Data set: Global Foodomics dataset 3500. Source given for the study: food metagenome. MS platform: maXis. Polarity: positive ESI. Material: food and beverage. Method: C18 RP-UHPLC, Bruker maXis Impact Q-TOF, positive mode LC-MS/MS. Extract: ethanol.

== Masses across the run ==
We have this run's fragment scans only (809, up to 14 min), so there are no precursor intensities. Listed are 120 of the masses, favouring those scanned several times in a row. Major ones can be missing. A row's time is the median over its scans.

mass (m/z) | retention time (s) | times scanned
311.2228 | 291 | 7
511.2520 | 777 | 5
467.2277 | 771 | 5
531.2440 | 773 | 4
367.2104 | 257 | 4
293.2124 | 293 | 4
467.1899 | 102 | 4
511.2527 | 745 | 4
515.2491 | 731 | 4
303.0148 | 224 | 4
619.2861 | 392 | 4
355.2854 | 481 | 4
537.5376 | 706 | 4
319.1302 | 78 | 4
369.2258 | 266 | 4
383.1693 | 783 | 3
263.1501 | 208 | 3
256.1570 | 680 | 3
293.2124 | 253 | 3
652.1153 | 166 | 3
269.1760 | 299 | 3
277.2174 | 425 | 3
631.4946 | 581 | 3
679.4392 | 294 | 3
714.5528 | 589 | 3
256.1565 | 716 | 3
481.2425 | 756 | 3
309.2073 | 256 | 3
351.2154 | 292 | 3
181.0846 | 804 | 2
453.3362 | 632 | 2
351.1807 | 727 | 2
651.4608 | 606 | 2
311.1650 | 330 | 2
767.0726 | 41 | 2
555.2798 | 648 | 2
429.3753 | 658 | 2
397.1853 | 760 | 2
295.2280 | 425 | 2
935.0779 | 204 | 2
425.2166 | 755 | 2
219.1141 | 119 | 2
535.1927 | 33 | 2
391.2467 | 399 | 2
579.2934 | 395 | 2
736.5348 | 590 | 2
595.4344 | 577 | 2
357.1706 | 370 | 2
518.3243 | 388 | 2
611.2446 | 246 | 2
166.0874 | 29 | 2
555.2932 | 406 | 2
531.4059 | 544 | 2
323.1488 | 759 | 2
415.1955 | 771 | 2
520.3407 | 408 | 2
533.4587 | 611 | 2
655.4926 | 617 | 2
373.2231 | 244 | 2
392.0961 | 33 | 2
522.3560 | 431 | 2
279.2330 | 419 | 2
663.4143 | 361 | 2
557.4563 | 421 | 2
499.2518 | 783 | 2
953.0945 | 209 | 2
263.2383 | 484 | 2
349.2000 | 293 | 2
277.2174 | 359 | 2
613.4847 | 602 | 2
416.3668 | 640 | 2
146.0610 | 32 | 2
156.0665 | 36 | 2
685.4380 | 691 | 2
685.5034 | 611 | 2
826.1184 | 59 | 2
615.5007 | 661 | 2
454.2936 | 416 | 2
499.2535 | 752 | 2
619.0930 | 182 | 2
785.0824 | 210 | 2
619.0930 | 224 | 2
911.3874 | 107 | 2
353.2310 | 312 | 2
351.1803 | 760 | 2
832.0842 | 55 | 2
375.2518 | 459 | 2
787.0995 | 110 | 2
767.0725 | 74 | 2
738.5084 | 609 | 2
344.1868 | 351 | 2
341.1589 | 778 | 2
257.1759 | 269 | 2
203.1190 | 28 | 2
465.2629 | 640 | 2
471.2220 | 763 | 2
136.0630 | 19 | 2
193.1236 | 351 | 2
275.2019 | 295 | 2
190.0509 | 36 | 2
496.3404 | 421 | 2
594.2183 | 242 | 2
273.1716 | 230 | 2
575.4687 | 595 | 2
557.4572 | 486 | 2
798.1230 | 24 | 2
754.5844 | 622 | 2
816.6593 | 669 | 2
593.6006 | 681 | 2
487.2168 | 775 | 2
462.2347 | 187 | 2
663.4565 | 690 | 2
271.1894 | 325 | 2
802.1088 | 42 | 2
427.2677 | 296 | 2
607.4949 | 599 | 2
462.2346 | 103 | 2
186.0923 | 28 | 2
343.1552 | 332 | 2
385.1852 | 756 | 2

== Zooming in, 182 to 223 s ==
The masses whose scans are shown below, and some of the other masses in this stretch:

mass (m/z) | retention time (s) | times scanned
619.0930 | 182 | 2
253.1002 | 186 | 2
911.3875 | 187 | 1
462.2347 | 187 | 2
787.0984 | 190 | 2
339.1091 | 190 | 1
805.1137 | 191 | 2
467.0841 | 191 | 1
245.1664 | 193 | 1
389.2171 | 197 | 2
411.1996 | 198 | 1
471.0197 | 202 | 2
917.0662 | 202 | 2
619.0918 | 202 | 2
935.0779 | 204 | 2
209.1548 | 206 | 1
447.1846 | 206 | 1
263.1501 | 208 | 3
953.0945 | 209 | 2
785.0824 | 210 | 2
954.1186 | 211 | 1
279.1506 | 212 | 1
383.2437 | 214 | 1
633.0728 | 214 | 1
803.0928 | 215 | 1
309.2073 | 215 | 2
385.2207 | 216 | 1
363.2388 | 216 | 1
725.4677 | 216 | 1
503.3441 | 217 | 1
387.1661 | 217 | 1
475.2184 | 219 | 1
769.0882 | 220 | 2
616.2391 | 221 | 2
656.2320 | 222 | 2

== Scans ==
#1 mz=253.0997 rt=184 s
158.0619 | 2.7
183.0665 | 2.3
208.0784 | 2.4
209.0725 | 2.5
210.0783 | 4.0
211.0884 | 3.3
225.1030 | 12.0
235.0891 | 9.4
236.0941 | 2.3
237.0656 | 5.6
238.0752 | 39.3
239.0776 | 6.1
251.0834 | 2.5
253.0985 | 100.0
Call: Ion C15H13N2O2+, likely [M+H]+ of C15H12N2O2; structure open. Estimated probability 0.90. Class: Anthracenes.
Peak formulas, by exact mass:
m/z 158.0619 C10H8NO+ loss of C5H5NO
m/z 208.0784 C14H10NO+ loss of CH3NO
m/z 209.0725 C13H9N2O+ loss of C2H4O
m/z 211.0884 C13H11N2O+ loss of C2H2O
m/z 225.1030 C14H13N2O+ loss of CO
m/z 235.0891 C15H11N2O+ loss of H2O
m/z 238.0752 C14H10N2O2+•
m/z 253.0985 precursor
Candidates for C15H12N2O2 [M+H]+, with the chance of each:
1-amino-4-(methylamino)anthracene-9,10-dione, CNc1ccc(N)c2c1C(=O)c1ccccc1C2=O, p=0.34
1,3-diamino-2-methylanthracene-9,10-dione, Cc1c(N)cc2c(c1N)C(=O)c1ccccc1C2=O, p=0.03
1-amino-2-(methylamino)anthracene-9,10-dione, CNc1ccc2c(c1N)C(=O)c1ccccc1C2=O, p=0.03
not listed, p=0.60

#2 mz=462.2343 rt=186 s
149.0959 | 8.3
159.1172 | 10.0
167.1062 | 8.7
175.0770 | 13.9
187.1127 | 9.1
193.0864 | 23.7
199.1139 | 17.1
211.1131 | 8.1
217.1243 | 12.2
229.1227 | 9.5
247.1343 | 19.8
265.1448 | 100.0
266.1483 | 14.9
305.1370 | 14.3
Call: Ion C21H36NO10+, likely [M+NH4]+ of C21H32O10; structure open. Estimated probability 0.94.
Peak formulas, by exact mass:
m/z 159.1172 C12H15+
m/z 175.0770 C11H11O2+
m/z 187.1127 C13H15O+
m/z 193.0864 C11H13O3+
m/z 199.1139 C14H15O+
m/z 211.1131 C15H15O+
m/z 217.1243 C14H17O2+
m/z 247.1343 C15H19O3+
m/z 265.1448 C15H21O4+
Candidates for C21H32O10 [M+NH4]+, with the chance of each:
dihydrophaseic acid 4-O-glucoside, CC(C=CC1(O)C2(C)COC1(C)CC(OC1OC(CO)C(O)C(O)C1O)C2)=CC(=O)O, p=0.13
CC1C2(OC3OC(CO)C(O)C(O)C3O)CC34CC(=O)OC3(CC(O)C4C)C1(C)CO2, p=0.05
not listed, p=0.82

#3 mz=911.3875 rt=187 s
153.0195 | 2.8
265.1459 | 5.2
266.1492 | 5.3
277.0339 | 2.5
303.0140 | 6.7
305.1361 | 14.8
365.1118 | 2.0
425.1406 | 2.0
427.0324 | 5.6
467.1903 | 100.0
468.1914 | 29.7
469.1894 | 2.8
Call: Elutes with scan 2, and the two masses fit one molecule, C21H32O10, as [M+NH4]+ there and [2M+Na]+ here. So this ion is probably C42H64NaO20+.
Peak formulas, by exact mass:
m/z 265.1459 C15H21O4+
m/z 303.0140 C12H8NaO8+
m/z 305.1361 C24H17+

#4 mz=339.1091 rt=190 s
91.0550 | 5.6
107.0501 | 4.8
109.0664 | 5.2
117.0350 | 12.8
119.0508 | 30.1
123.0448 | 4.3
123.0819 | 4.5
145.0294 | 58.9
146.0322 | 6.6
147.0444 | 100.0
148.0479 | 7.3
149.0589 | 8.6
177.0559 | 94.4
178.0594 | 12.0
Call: Ion formula C16H19O8+; adduct and structure open. Estimated probability 1.00.
Peak formulas, by exact mass:
m/z 91.0550 C7H7+
m/z 107.0501 C7H7O+
m/z 109.0664 C7H9O+
m/z 117.0350 C8H5O+
m/z 119.0508 C8H7O+
m/z 123.0448 C7H7O2+
m/z 145.0294 C9H5O2+
m/z 147.0444 C9H7O2+
m/z 177.0559 C10H9O3+

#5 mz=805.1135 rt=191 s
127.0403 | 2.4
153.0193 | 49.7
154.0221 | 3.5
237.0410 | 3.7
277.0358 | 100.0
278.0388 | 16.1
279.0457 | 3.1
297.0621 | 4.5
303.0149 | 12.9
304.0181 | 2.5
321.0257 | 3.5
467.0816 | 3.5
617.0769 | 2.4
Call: Ion C34H29O23+, likely [M+H]+ of C34H28O23; structure open. Estimated probability 0.78.
Peak formulas, by exact mass:
m/z 153.0193 C7H5O4+
m/z 277.0358 C13H9O7+
m/z 297.0621 C13H13O8+

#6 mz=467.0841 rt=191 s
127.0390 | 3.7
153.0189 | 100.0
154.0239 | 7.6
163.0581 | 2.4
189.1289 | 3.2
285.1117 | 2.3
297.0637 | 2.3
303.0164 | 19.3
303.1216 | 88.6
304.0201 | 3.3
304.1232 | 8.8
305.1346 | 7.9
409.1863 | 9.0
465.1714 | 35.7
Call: Ion formula C20H19O13+; adduct and structure open.

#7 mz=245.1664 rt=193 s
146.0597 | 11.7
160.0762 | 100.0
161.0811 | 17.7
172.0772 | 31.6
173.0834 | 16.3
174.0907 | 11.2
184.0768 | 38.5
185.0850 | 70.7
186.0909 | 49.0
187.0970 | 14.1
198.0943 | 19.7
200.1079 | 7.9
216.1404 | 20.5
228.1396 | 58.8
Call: Neutral losses: NH3 to 228.1396. Formula candidates: C15H21N2O+ 0.96. If right, neutral C15H20N2O, [M+H]+. Under C15H21N2O+: fragment formulas: 228.1396 C15H18NO+, 216.1404 C14H18NO+, 200.1079 C13H14NO+, 172.0772 C11H10NO+, 160.0762 C10H10NO+. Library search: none.

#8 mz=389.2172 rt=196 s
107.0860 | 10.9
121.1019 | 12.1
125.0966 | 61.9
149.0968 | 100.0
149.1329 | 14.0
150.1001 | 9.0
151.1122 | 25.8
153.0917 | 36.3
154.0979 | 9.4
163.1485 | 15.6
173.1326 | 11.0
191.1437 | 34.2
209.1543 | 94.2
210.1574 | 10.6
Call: Ion C19H33O8+, likely [M+H]+ of C19H32O8; structure open. Estimated probability 0.99. Class: Fatty Acyls.
Peak formulas, by exact mass:
m/z 107.0860 C8H11+
m/z 121.1019 C9H13+
m/z 125.0966 C8H13O+
m/z 149.0968 C10H13O+
m/z 149.1329 C11H17+
m/z 151.1122 C10H15O+
m/z 153.0917 C9H13O2+
m/z 163.1485 C12H19+
m/z 191.1437 C13H19O+
m/z 209.1543 C13H21O2+

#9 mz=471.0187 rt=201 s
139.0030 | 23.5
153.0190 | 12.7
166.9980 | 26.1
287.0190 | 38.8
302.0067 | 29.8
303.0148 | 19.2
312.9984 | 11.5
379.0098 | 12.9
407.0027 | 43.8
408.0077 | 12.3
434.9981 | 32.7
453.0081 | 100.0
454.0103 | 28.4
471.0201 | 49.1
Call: Ion formula C21H11O13+; adduct and structure open. This scan alone may not settle the call.

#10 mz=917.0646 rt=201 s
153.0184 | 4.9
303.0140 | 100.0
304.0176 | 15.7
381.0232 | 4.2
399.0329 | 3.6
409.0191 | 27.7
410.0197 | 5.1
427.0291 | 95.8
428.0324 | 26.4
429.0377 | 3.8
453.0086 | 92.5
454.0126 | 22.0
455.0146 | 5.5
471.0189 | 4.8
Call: Best ion formula, uncertain: C41H25O25+. Estimated probability 0.89.

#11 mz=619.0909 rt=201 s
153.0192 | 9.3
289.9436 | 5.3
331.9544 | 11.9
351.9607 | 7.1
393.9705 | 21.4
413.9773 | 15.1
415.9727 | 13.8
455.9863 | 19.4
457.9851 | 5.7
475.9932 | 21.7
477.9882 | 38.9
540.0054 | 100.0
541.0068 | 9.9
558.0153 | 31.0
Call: Reads as inorganic or metal-containing ion. Estimated probability 0.80.

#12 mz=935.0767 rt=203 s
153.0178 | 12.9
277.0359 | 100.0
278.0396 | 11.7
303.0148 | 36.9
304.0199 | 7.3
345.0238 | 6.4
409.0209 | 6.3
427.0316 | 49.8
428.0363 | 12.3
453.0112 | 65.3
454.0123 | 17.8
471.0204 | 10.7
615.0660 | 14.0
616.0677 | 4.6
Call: [M+H]+ of C41H26O26; a weak lead is O=C1Oc2cc3c(c(O)c2O)-c2c(cc(O)c(O)c2O)C(=O)OC2C(O)OC4COC(=O)c5cc(c(O)c(O)c5-c5c(cc(O)c(O)c5O)C(=O)OC4C2OC3=O)Oc2c1cc(O)c(O)c2O or something close to it. Estimated probability 0.50. Class: Tannins.
Peak formulas, by exact mass:
m/z 277.0359 C13H9O7+
m/z 427.0316 C20H11O11+
m/z 615.0660 C27H19O17+

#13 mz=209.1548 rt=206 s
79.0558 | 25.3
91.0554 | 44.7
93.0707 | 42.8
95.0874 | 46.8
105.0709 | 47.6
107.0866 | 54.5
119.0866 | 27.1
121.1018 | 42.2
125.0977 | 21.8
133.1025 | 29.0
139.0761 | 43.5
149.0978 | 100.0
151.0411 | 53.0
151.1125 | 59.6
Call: Ion formula C13H21O2+; adduct and structure open. Estimated probability 1.00.
Peak formulas, by exact mass:
m/z 79.0558 C6H7+
m/z 91.0554 C7H7+
m/z 93.0707 C7H9+
m/z 105.0709 C8H9+
m/z 107.0866 C8H11+
m/z 119.0866 C9H11+ loss of C4H10O2
m/z 121.1018 C9H13+ loss of C4H8O2
m/z 125.0977 C8H13O+ loss of C5H8O
m/z 133.1025 C10H13+ loss of C3H8O2
m/z 139.0761 C8H11O2+ loss of C5H10
m/z 149.0978 C10H13O+ loss of C3H8O
m/z 151.1125 C10H15O+ loss of C3H6O

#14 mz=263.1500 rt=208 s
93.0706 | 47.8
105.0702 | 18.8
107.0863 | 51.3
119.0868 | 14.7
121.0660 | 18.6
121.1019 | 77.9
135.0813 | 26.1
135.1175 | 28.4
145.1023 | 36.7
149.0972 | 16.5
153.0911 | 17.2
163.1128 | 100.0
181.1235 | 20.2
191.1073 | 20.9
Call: Formula candidates: C12H23O6+ 0.79. If right, neutral C12H22O6, [M+H]+. Under C12H23O6+: fragment formulas: 191.1073 C12H15O2+, 181.1235 C11H17O2+, 163.1128 C11H15O+, 149.0972 C10H13O+, 145.1023 C11H13+, 135.1175 C10H15+, 135.0813 C9H11O+, 121.1019 C9H13+, 121.0660 C8H9O+, 119.0868 C9H11+, 107.0863 C8H11+, 105.0702 C8H9+, 93.0706 C7H9+. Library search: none.

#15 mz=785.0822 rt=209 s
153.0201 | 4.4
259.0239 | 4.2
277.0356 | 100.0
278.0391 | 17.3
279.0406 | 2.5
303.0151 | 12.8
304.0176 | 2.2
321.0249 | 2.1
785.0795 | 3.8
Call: Ion C34H25O22+, likely [M+H]+ of C34H24O22; structure open. Estimated probability 0.98. Class: Tannins.
Peak formulas, by exact mass:
m/z 153.0201 C7H5O4+
m/z 277.0356 C13H9O7+

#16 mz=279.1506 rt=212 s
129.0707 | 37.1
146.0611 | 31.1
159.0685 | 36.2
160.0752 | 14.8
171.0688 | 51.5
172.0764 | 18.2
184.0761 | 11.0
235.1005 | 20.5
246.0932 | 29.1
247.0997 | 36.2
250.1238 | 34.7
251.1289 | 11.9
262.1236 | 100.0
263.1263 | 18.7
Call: Ion C18H19N2O+, likely [M+H]+ of C18H18N2O; structure open. Estimated probability 0.80.
Peak formulas, by exact mass:
m/z 129.0707 C10H9+
m/z 146.0611 C9H8NO+
m/z 159.0685 C10H9NO+•
m/z 171.0688 C11H9NO+•
m/z 172.0764 C11H10NO+
m/z 184.0761 C12H10NO+ loss of C6H9N
m/z 235.1005 C16H13NO+•
m/z 247.0997 C17H13NO+•
m/z 250.1238 C17H16NO+ loss of CH3N
m/z 262.1236 C18H16NO+ loss of NH3

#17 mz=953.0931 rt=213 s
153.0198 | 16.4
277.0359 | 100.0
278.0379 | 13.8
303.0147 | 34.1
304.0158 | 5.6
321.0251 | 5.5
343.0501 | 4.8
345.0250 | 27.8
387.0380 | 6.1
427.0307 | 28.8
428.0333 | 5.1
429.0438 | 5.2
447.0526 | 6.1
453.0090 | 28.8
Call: [M+H]+ of C41H28O27; a weak lead is O=C(O)c1cc(O)c(O)c(O)c1Oc1cc2c(c(O)c1O)-c1c(cc(O)c(O)c1O)C(=O)OCC1OC(O)C3OC(=O)c4cc(O)c(O)c(O)c4-c4c(cc(O)c(O)c4O)C(=O)OC3C1OC2=O or something close to it. Estimated probability 0.51.
Peak formulas, by exact mass:
m/z 153.0198 C7H5O4+
m/z 277.0359 C13H9O7+
m/z 321.0251 C14H9O9+
m/z 345.0250 C16H9O9+
m/z 387.0380 C18H11O10+
m/z 427.0307 C20H11O11+

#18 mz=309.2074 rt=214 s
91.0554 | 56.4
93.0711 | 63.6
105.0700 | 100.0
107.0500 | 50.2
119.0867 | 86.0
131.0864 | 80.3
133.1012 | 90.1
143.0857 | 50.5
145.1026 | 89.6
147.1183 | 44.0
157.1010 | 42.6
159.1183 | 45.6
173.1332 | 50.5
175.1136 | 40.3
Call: Ion formula C18H29O4+; adduct and structure open. Estimated probability 1.00.
Peak formulas, by exact mass:
m/z 91.0554 C7H7+
m/z 93.0711 C7H9+
m/z 105.0700 C8H9+
m/z 107.0500 C7H7O+
m/z 119.0867 C9H11+
m/z 131.0864 C10H11+
m/z 145.1026 C11H13+
m/z 147.1183 C11H15+
m/z 159.1183 C12H15+
m/z 173.1332 C13H17+
m/z 175.1136 C12H15O+

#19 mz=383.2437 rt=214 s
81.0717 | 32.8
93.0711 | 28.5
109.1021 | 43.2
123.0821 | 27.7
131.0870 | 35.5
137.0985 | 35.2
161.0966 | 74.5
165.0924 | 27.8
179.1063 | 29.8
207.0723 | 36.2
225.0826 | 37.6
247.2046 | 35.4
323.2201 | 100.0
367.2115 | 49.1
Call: Best ion formula, uncertain: C21H35O6+.

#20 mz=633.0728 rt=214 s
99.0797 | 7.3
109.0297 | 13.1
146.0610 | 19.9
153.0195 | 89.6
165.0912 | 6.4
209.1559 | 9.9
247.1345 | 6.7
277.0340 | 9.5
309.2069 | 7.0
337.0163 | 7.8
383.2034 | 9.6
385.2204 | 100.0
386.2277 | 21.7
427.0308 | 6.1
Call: Small ions: 109.0297 C6H5O2+. No confident formula. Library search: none.

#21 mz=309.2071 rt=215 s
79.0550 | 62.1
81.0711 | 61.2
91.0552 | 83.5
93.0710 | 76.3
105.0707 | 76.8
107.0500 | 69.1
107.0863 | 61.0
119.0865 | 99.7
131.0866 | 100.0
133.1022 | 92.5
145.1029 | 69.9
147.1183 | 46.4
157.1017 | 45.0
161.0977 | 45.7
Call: Ion formula C18H29O4+; adduct and structure open. Estimated probability 1.00.
Peak formulas, by exact mass:
m/z 79.0550 C6H7+
m/z 81.0711 C6H9+
m/z 91.0552 C7H7+
m/z 93.0710 C7H9+
m/z 105.0707 C8H9+
m/z 107.0500 C7H7O+
m/z 107.0863 C8H11+
m/z 119.0865 C9H11+
m/z 131.0866 C10H11+
m/z 133.1022 C10H13+
m/z 145.1029 C11H13+
m/z 147.1183 C11H15+
m/z 157.1017 C12H13+
m/z 161.0977 C11H13O+

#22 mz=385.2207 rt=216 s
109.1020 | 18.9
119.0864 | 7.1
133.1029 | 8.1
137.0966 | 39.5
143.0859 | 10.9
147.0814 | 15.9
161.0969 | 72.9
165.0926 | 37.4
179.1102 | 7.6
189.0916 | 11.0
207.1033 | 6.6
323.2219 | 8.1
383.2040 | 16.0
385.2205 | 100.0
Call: Ion C18H34NaO7+, likely [M+Na]+ of C18H34O7; structure open. This ion alone may not settle the call. Estimated probability 0.90.
Peak formulas, by exact mass:
m/z 109.1020 C8H13+
m/z 119.0864 C9H11+
m/z 133.1029 C10H13+
m/z 137.0966 C9H13O+
m/z 143.0859 C11H11+
m/z 147.0814 C10H11O+
m/z 161.0969 C11H13O+
m/z 165.0926 C10H13O2+
m/z 189.0916 C12H13O2+
m/z 207.1033 C12H15O3+
m/z 323.2219 C17H32NaO4+ loss of CH2O3
m/z 385.2205 precursor

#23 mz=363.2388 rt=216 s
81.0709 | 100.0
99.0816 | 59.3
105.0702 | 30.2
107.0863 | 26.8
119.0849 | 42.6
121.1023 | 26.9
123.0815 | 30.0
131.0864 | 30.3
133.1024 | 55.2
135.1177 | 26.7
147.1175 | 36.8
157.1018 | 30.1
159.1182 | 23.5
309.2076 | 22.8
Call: Elutes with scan 22, and the two masses fit one molecule, C18H34O7, as [M+Na]+ there and [M+H]+ here. So this ion is probably C18H35O7+.
Peak formulas, by exact mass:
m/z 81.0709 C6H9+
m/z 99.0816 C6H11O+
m/z 105.0702 C8H9+
m/z 107.0863 C8H11+
m/z 121.1023 C9H13+
m/z 131.0864 C10H11+
m/z 133.1024 C10H13+
m/z 135.1177 C10H15+
m/z 147.1175 C11H15+
m/z 157.1018 C12H13+
m/z 159.1182 C12H15+
m/z 309.2076 C18H29O4+ loss of 3 H2O

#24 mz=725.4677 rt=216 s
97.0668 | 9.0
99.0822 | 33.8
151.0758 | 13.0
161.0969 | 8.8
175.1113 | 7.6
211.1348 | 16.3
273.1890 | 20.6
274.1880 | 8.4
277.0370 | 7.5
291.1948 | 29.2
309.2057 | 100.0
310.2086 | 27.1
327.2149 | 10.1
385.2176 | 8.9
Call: Small ions: 99.0822 C6H11O+. No confident formula. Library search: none.

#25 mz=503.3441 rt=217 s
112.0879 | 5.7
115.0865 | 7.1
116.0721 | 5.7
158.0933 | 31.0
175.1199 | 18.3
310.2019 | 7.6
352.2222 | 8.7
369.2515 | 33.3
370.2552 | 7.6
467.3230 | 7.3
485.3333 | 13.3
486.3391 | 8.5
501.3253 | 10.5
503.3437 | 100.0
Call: Neutral losses: H2O to 485.3333, 2 H2O to 467.3230. Small ions: 158.0933 C6H12N3O2+, 116.0721 C5H10NO2+, 115.0865 C5H11N2O+. No confident formula. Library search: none.

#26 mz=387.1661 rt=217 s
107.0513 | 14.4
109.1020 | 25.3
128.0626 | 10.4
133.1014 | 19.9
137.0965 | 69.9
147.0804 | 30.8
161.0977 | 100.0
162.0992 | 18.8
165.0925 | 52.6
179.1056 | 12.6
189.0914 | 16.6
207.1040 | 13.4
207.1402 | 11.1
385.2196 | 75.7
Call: Ion C18H27O9+, likely [M+H]+ of C18H26O9; structure open. Estimated probability 0.75.
Peak formulas, by exact mass:
m/z 109.1020 C8H13+
m/z 128.0626 C10H8+•
m/z 133.1014 C10H13+
m/z 137.0965 C9H13O+
m/z 161.0977 C11H13O+
m/z 165.0925 C10H13O2+
m/z 189.0914 C12H13O2+
m/z 207.1040 C12H15O3+
m/z 207.1402 C13H19O2+

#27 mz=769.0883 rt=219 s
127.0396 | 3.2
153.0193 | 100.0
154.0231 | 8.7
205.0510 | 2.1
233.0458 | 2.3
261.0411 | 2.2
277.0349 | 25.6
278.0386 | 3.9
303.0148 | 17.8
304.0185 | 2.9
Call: Ion formula C34H25O21+; adduct and structure open. Estimated probability 0.98. Class: Tannins.
Peak formulas, by exact mass:
m/z 153.0193 C7H5O4+
m/z 277.0349 C13H9O7+

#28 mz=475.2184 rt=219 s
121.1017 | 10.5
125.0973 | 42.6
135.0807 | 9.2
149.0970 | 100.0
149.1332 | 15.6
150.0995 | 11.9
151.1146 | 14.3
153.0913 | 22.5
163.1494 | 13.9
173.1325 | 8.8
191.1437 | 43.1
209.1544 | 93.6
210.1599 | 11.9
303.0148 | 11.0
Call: Ion C22H35O11+, likely [M+H]+ of C22H34O11; structure open. Estimated probability 0.80.
Peak formulas, by exact mass:
m/z 121.1017 C9H13+
m/z 125.0973 C8H13O+
m/z 135.0807 C9H11O+
m/z 149.0970 C10H13O+
m/z 149.1332 C11H17+
m/z 153.0913 C9H13O2+
m/z 163.1494 C12H19+
m/z 191.1437 C13H19O+
m/z 209.1544 C13H21O2+

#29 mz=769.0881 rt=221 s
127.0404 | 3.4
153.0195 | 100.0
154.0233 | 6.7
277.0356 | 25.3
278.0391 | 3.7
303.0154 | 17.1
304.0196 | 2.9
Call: Ion formula C34H25O21+; adduct and structure open. Estimated probability 0.98.
Peak formulas, by exact mass:
m/z 153.0195 C7H5O4+
m/z 277.0356 C13H9O7+

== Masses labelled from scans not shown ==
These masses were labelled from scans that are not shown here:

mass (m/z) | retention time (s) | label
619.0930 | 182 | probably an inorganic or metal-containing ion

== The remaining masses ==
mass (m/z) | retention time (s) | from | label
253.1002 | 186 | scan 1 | probably C15H12N2O2 [M+H]+
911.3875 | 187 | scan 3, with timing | probably [2M+Na]+ of the molecule that gives 462.2347 (C21H32O10)
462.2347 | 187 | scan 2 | probably C21H32O10 [M+NH4]+
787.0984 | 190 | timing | probably [M+H-H2O]+ of the molecule that gives 805.1137 (C34H28O23)
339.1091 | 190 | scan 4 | C16H19O8+
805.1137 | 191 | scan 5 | probably C34H28O23 [M+H]+
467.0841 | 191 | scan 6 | probably C20H19O13+
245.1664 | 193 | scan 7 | unassigned
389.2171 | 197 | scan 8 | probably C19H32O8 [M+H]+
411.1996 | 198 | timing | probably [M+Na]+ of the molecule that gives 389.2171 (C19H32O8)
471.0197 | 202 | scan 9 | probably C21H11O13+
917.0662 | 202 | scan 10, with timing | probably [M+H-H2O]+ of the molecule that gives 935.0779 (C41H26O26)
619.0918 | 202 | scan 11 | probably an inorganic or metal-containing ion
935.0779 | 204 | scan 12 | tentatively O=C1Oc2cc3c(c(O)c2O)-c2c(cc(O)c(O)c2O)C(=O)OC2C(O)OC4COC(=O)c5cc(c(O)c(O)c5-c5c(cc(O)c(O)c5O)C(=O)OC4C2OC3=O)Oc2c1cc(O)c(O)c2O or an isomer, C41H26O26 [M+H]+
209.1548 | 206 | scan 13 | C13H21O2+
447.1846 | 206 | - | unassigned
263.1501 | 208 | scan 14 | unassigned
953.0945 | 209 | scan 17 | tentatively O=C(O)c1cc(O)c(O)c(O)c1Oc1cc2c(c(O)c1O)-c1c(cc(O)c(O)c1O)C(=O)OCC1OC(O)C3OC(=O)c4cc(O)c(O)c(O)c4-c4c(cc(O)c(O)c4O)C(=O)OC3C1OC2=O or an isomer, C41H28O27 [M+H]+
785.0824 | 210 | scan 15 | probably C34H24O22 [M+H]+
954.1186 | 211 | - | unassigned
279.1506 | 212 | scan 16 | probably C18H18N2O [M+H]+
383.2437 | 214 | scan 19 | tentatively C21H35O6+
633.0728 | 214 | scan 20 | unassigned
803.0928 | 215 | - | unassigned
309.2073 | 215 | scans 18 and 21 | C18H29O4+
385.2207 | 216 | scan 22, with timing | probably [M+Na]+ of the molecule that gives 363.2388 (C18H34O7)
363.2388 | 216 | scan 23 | probably C18H34O7 [M+H]+
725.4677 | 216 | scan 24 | unassigned
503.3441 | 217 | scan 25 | unassigned
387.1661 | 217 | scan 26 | probably C18H26O9 [M+H]+
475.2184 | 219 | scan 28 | probably C22H34O11 [M+H]+
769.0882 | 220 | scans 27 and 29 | C34H25O21+
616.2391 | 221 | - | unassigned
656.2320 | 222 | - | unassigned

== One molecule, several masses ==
- At 187 s, 2 masses probably come from one molecule, C21H32O10: 462.2347 [M+NH4]+ and 911.3875 [2M+Na]+.
- At 191 s, 2 masses probably come from one molecule, C34H28O23: 805.1137 [M+H]+ and 787.0984 [M+H-H2O]+.
- At 197 s, 2 masses probably come from one molecule, C19H32O8: 389.2171 [M+H]+ and 411.1996 [M+Na]+.
- At 204 s, 2 masses probably come from one molecule, tentatively O=C1Oc2cc3c(c(O)c2O)-c2c(cc(O)c(O)c2O)C(=O)OC2C(O)OC4COC(=O)c5cc(c(O)c(O)c5-c5c(cc(O)c(O)c5O)C(=O)OC4C2OC3=O)Oc2c1cc(O)c(O)c2O or an isomer (C41H26O26): 935.0779 [M+H]+ and 917.0662 [M+H-H2O]+.
- At 216 s, 2 masses probably come from one molecule, C18H34O7: 363.2388 [M+H]+ and 385.2207 [M+Na]+.